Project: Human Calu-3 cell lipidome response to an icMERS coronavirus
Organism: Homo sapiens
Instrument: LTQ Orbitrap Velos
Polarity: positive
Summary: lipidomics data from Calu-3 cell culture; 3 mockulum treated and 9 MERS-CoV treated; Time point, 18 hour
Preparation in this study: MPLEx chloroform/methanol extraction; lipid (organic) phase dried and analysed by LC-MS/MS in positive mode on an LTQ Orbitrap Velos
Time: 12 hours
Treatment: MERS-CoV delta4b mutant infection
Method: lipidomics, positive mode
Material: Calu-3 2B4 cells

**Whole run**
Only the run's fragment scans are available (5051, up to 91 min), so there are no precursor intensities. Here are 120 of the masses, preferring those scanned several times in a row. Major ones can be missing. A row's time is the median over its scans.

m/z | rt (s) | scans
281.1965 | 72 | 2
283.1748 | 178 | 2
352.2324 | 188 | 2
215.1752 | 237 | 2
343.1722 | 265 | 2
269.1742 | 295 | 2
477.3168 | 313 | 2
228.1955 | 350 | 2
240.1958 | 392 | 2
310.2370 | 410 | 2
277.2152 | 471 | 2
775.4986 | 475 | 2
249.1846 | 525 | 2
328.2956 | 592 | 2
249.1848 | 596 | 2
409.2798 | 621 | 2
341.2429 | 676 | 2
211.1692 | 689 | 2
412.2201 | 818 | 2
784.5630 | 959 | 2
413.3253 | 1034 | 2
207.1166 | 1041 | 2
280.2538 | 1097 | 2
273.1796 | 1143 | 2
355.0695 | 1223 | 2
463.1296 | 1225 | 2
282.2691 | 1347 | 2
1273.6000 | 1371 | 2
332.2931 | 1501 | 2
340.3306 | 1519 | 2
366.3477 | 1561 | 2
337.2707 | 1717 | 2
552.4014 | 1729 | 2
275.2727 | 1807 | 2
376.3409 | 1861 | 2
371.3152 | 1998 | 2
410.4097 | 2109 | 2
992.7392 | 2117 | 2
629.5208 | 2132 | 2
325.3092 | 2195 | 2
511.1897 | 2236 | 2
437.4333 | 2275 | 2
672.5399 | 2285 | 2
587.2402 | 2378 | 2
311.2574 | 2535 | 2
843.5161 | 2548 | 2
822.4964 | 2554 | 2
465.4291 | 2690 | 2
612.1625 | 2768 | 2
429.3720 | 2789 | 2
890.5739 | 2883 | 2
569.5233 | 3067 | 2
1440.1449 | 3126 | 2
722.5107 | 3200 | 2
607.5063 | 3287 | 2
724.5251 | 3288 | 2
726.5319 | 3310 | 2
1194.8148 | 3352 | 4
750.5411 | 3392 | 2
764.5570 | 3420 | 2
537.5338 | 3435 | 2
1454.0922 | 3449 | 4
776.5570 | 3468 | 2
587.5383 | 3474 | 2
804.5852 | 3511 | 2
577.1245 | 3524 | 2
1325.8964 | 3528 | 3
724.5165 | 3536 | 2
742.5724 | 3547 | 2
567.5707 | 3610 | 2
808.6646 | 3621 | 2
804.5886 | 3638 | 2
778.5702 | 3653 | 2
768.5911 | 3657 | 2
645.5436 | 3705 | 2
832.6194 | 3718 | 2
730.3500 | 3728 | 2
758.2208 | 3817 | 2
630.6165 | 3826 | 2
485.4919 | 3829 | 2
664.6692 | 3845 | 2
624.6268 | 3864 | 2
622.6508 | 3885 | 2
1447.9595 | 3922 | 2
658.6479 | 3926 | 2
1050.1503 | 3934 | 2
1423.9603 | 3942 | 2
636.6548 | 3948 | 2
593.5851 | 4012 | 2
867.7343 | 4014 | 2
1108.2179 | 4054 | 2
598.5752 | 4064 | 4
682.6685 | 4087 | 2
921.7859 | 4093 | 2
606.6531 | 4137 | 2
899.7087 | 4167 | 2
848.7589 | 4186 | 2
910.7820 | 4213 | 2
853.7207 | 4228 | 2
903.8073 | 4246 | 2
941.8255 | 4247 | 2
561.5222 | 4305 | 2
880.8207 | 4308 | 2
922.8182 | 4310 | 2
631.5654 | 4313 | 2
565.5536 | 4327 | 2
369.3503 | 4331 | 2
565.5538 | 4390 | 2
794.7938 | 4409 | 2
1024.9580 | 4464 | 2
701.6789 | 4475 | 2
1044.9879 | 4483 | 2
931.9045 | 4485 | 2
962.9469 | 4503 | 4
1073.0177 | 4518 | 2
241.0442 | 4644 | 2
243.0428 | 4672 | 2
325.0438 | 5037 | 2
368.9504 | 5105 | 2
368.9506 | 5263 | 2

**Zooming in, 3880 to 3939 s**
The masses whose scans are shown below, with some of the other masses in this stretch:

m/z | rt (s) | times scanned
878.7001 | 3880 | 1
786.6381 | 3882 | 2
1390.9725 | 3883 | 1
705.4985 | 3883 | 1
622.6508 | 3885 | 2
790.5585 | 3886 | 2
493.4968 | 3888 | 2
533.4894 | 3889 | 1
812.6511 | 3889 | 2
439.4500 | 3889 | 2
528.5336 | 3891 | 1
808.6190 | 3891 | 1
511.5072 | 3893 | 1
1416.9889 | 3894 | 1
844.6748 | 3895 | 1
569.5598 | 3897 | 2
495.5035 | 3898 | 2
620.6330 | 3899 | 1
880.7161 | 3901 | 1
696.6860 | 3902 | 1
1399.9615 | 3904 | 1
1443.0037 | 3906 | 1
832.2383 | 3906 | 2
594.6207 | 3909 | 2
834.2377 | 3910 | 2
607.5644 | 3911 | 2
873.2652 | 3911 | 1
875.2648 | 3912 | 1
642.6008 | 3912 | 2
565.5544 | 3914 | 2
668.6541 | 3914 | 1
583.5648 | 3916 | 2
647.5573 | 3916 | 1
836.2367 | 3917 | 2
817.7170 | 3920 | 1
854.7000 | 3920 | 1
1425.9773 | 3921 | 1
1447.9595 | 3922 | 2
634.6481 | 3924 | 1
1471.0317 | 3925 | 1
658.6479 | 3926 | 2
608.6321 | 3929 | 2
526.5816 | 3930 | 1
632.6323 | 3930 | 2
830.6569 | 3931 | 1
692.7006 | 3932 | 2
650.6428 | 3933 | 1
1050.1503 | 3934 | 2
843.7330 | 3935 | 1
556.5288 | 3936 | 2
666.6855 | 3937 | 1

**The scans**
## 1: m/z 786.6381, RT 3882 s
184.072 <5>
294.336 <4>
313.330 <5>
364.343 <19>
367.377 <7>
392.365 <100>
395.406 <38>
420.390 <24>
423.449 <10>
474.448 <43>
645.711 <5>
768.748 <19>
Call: Ion formula C45H89NO7P+; adduct and structure open. This scan alone may not settle the call.

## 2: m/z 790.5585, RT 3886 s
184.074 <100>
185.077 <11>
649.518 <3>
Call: Likely formula C42H80NO10P ([M+H]+, ion C42H81NO10P+). Likely class: Glycerophospholipids.
Assigned peaks:
- 184.074: C5H15NO4P+

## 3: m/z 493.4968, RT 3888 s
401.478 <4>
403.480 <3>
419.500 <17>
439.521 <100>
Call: Ion formula probably C33H65O2+. This scan alone may not settle the call. Much of the strong signal is not assigned to this ion.

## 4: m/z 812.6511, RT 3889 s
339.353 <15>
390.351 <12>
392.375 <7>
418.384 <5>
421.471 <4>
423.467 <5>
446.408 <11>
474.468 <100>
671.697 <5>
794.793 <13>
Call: Likely formula C47H90NO7P ([M+H]+, ion C47H91NO7P+). Likely class: Glycerophospholipids. This scan alone may not settle the call.
Assigned peaks:
- 474.468: C32H60NO+

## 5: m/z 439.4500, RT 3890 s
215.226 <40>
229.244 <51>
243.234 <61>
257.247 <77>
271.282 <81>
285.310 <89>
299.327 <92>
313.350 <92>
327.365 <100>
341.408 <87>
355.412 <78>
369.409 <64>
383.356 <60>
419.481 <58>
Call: Ion formula probably C29H59O2+. This scan alone may not settle the call. Much of the strong signal is not assigned to this ion.

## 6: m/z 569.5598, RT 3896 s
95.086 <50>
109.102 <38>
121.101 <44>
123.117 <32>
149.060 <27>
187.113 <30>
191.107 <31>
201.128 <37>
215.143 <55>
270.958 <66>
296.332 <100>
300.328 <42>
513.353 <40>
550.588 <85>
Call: Small ions: 123.117 C9H15+, 121.101 C9H13+, 109.102 C8H13+, 95.086 C7H11+. No formula scored well. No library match.

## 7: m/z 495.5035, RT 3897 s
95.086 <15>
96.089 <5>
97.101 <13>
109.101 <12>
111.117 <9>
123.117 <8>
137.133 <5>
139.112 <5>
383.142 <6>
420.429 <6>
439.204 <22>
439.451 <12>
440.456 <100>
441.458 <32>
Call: Small ions: 137.133 C10H17+, 123.117 C9H15+, 111.117 C8H15+, 109.101 C8H13+, 97.101 C7H13+, 95.086 C7H11+. No formula scored well. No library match.

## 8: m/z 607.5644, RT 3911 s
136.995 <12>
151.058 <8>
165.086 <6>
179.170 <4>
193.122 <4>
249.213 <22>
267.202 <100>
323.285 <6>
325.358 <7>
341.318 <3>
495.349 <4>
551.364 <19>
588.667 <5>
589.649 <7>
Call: Ion formula C39H75O4+; adduct and structure open. This scan alone may not settle the call.

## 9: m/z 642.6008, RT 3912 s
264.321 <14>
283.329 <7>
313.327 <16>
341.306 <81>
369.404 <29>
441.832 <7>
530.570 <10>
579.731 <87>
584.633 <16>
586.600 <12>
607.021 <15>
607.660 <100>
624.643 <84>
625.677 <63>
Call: Ion formula probably C39H80NO5+.

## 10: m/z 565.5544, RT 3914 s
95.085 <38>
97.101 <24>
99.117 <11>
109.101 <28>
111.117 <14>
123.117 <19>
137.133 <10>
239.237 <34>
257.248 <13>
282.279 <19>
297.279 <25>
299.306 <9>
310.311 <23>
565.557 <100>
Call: Ion formula probably C37H73O3+. Another ion of the same compound would help confirm this.
Assigned peaks:
- 95.085: C7H11+
- 97.101: C7H13+
- 99.117: C7H15+
- 109.101: C8H13+
- 111.117: C8H15+
- 123.117: C9H15+
- 137.133: C10H17+
- 239.237: C16H31O+
- 257.248: C16H33O2+
- 297.279: C19H37O2+
- 565.557: precursor

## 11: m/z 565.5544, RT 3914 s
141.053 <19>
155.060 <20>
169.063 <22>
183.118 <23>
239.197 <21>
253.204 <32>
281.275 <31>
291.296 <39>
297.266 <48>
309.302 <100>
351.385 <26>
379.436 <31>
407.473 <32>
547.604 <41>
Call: Ion formula probably C37H73O3+. Another ion of the same compound would help confirm this. Much of the strong signal is not assigned to this ion.

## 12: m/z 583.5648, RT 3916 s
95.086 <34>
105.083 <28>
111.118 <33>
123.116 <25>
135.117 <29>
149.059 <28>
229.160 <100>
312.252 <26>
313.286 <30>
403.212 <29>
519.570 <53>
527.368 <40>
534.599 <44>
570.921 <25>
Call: Ion formula probably C37H75O4+.

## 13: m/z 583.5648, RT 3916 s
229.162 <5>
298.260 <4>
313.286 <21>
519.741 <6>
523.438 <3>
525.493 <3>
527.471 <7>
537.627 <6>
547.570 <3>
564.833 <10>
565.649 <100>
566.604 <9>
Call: Ion formula probably C37H75O4+. This scan alone may not settle the call.

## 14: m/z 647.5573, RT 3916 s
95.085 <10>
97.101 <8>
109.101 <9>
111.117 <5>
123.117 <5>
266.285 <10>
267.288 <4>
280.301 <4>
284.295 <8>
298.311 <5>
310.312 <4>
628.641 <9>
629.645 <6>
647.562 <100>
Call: Likely formula C39H76O5 ([M+Na]+, ion C39H76NaO5+).

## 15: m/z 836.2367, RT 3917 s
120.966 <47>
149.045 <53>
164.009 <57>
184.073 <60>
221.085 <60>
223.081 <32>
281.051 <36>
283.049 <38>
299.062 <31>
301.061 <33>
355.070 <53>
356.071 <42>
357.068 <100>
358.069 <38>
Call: Small ions: 149.045 C5H9O5+. No formula scored well. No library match.

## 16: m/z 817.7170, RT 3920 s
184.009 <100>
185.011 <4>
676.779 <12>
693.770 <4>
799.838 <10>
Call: Ion formula probably C47H98N2O6P+. This scan alone may not settle the call.

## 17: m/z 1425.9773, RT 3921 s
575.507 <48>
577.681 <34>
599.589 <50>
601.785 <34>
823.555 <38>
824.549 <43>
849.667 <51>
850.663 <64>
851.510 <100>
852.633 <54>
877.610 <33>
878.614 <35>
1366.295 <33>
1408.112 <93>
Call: Ion formula probably C77H144NaO17P2+. This scan alone may not settle the call. Much of the strong signal is not assigned to this ion.

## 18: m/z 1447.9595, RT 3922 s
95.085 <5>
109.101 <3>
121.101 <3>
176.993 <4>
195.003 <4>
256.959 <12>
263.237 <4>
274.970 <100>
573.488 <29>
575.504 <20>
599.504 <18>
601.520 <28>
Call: Ion formula probably C79H142NaO17P2+.
Assigned peaks:
- 95.085: C7H11+
- 176.993: C3H7NaO5P+
- 256.959: C3H8NaO8P2+
- 274.970: C3H10NaO9P2+

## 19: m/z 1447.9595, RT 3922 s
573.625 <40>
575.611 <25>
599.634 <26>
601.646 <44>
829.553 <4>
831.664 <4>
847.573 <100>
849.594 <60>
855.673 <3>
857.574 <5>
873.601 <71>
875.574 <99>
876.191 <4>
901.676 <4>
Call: Ion formula probably C79H142NaO17P2+. Another ion of the same compound would help confirm this. Much of the strong signal is not assigned to this ion.

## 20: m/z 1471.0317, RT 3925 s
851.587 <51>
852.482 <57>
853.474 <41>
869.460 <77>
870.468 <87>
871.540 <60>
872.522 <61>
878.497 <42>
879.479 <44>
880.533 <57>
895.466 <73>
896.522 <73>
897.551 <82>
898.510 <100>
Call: Ion formula probably C81H150NO17P2+. This scan alone may not settle the call. Much of the strong signal is not assigned to this ion.

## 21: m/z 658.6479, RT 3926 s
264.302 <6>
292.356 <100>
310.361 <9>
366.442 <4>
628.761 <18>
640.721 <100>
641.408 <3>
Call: Ion formula C44H84NO2+; adduct and structure open. This scan alone may not settle the call. Much of the strong signal is not assigned to this ion.

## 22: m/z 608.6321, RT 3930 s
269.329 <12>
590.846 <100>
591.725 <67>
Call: Ion formula probably C40H82NO2+. Much of the strong signal is not assigned to this ion.

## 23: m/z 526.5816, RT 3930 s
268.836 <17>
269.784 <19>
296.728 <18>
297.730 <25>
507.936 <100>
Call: Likely inorganic or metal-containing ion.

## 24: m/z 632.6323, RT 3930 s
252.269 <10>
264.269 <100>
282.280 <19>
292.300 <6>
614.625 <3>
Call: Cer 18:1;O2/24:0, C42H83NO3, [M+H-H2O]+; ceramide by its class-specific fragments.
Assigned peaks:
- 252.269: C17H34N+
- 264.269: C18H34N+
- 282.280: C18H36NO+
- 292.300: C20H38N+

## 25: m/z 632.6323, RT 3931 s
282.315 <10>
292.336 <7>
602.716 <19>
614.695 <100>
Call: Ion formula C42H82NO2+; adduct and structure open. This scan alone may not settle the call. Much of the strong signal is not assigned to this ion.

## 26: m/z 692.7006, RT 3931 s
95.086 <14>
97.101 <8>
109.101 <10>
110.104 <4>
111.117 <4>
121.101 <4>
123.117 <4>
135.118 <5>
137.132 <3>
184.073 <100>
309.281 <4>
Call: Small ions: 109.101 C8H13+, 97.101 C7H13+, 95.086 C7H11+. No formula scored well. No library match.

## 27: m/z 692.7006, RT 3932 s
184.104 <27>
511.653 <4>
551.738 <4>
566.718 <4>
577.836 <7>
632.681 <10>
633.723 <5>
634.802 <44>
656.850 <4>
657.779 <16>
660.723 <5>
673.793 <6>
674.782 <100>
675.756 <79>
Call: Likely inorganic or metal-containing ion.

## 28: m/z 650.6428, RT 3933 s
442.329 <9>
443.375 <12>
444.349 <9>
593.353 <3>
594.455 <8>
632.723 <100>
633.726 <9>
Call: Ion formula probably C42H84NO3+.

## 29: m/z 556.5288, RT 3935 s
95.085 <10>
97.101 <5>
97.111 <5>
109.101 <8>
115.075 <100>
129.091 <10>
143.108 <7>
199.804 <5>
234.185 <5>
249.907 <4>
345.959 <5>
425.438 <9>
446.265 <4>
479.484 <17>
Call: Ion formula probably C34H70NO4+. Likely class: Fatty Acyls.
Assigned peaks:
- 95.085: C7H11+
- 97.101: C7H13+
- 109.101: C8H13+
- 115.075: C6H11O2+
- 129.091: C7H13O2+
- 143.108: C8H15O2+
- 234.185: C15H24NO+
- 425.438: C28H57O2+
- 479.484: C32H63O2+ (C2H7NO2 lost)

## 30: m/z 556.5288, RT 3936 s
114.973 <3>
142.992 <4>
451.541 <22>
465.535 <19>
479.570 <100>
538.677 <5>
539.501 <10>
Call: Ion formula probably C34H70NO4+. This scan alone may not settle the call. Much of the strong signal is not assigned to this ion.

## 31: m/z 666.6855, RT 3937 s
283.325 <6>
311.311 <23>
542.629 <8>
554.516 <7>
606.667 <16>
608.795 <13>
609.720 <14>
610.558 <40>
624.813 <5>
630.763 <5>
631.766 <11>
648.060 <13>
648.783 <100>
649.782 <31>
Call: Likely inorganic or metal-containing ion.

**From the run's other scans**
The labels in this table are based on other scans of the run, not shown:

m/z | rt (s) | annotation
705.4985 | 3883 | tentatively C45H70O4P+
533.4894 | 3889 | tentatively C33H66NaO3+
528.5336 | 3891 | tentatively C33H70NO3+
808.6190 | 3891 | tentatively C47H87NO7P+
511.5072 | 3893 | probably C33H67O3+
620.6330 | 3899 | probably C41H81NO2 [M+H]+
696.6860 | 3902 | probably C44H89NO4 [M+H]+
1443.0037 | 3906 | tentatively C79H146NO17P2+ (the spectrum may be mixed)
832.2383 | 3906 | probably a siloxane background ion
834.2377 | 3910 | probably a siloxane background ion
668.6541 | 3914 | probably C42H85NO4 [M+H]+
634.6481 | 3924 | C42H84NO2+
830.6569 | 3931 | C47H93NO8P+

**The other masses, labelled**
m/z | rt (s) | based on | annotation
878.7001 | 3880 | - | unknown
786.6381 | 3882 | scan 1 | probably C45H89NO7P+
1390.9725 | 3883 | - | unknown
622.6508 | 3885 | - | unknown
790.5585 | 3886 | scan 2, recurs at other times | probably C42H80NO10P [M+H]+ (perhaps background, or a peak's tail)
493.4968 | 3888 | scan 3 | tentatively C33H65O2+ (the spectrum may be mixed)
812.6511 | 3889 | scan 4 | probably C47H90NO7P [M+H]+
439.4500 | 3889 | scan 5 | tentatively C29H59O2+ (the spectrum may be mixed)
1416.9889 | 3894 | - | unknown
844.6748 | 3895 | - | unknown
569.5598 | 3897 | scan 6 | unknown
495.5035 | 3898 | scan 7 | unknown
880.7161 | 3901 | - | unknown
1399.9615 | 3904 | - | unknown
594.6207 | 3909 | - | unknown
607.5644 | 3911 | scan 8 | probably C39H75O4+
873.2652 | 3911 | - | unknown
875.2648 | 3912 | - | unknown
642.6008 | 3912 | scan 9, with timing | probably [M+NH4]+ of the molecule that gives 647.5573 (C39H76O5)
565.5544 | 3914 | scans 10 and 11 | tentatively C37H73O3+
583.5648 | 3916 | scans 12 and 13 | tentatively C37H75O4+
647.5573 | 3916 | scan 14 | probably C39H76O5 [M+Na]+
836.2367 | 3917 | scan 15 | unknown
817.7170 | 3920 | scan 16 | tentatively C47H98N2O6P+
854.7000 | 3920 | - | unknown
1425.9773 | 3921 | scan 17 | tentatively C77H144NaO17P2+ (the spectrum may be mixed)
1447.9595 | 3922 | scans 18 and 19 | tentatively C79H142NaO17P2+
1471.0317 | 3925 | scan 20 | tentatively C81H150NO17P2+ (the spectrum may be mixed)
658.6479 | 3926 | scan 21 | probably C44H84NO2+ (the spectrum may be mixed)
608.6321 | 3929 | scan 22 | tentatively C40H82NO2+ (the spectrum may be mixed)
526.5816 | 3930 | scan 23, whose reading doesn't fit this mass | unknown
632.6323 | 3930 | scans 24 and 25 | Cer 18:1;O2/24:0, C42H83NO3 [M+H-H2O]+
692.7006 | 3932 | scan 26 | unknown
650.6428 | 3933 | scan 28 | tentatively C42H84NO3+
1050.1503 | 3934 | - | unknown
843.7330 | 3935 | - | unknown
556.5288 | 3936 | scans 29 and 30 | tentatively C34H70NO4+
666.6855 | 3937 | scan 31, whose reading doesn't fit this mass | unknown

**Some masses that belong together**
- At 3916 s, 2 masses probably come from one molecule, C39H76O5: 647.5573 [M+Na]+ and 642.6008 [M+NH4]+.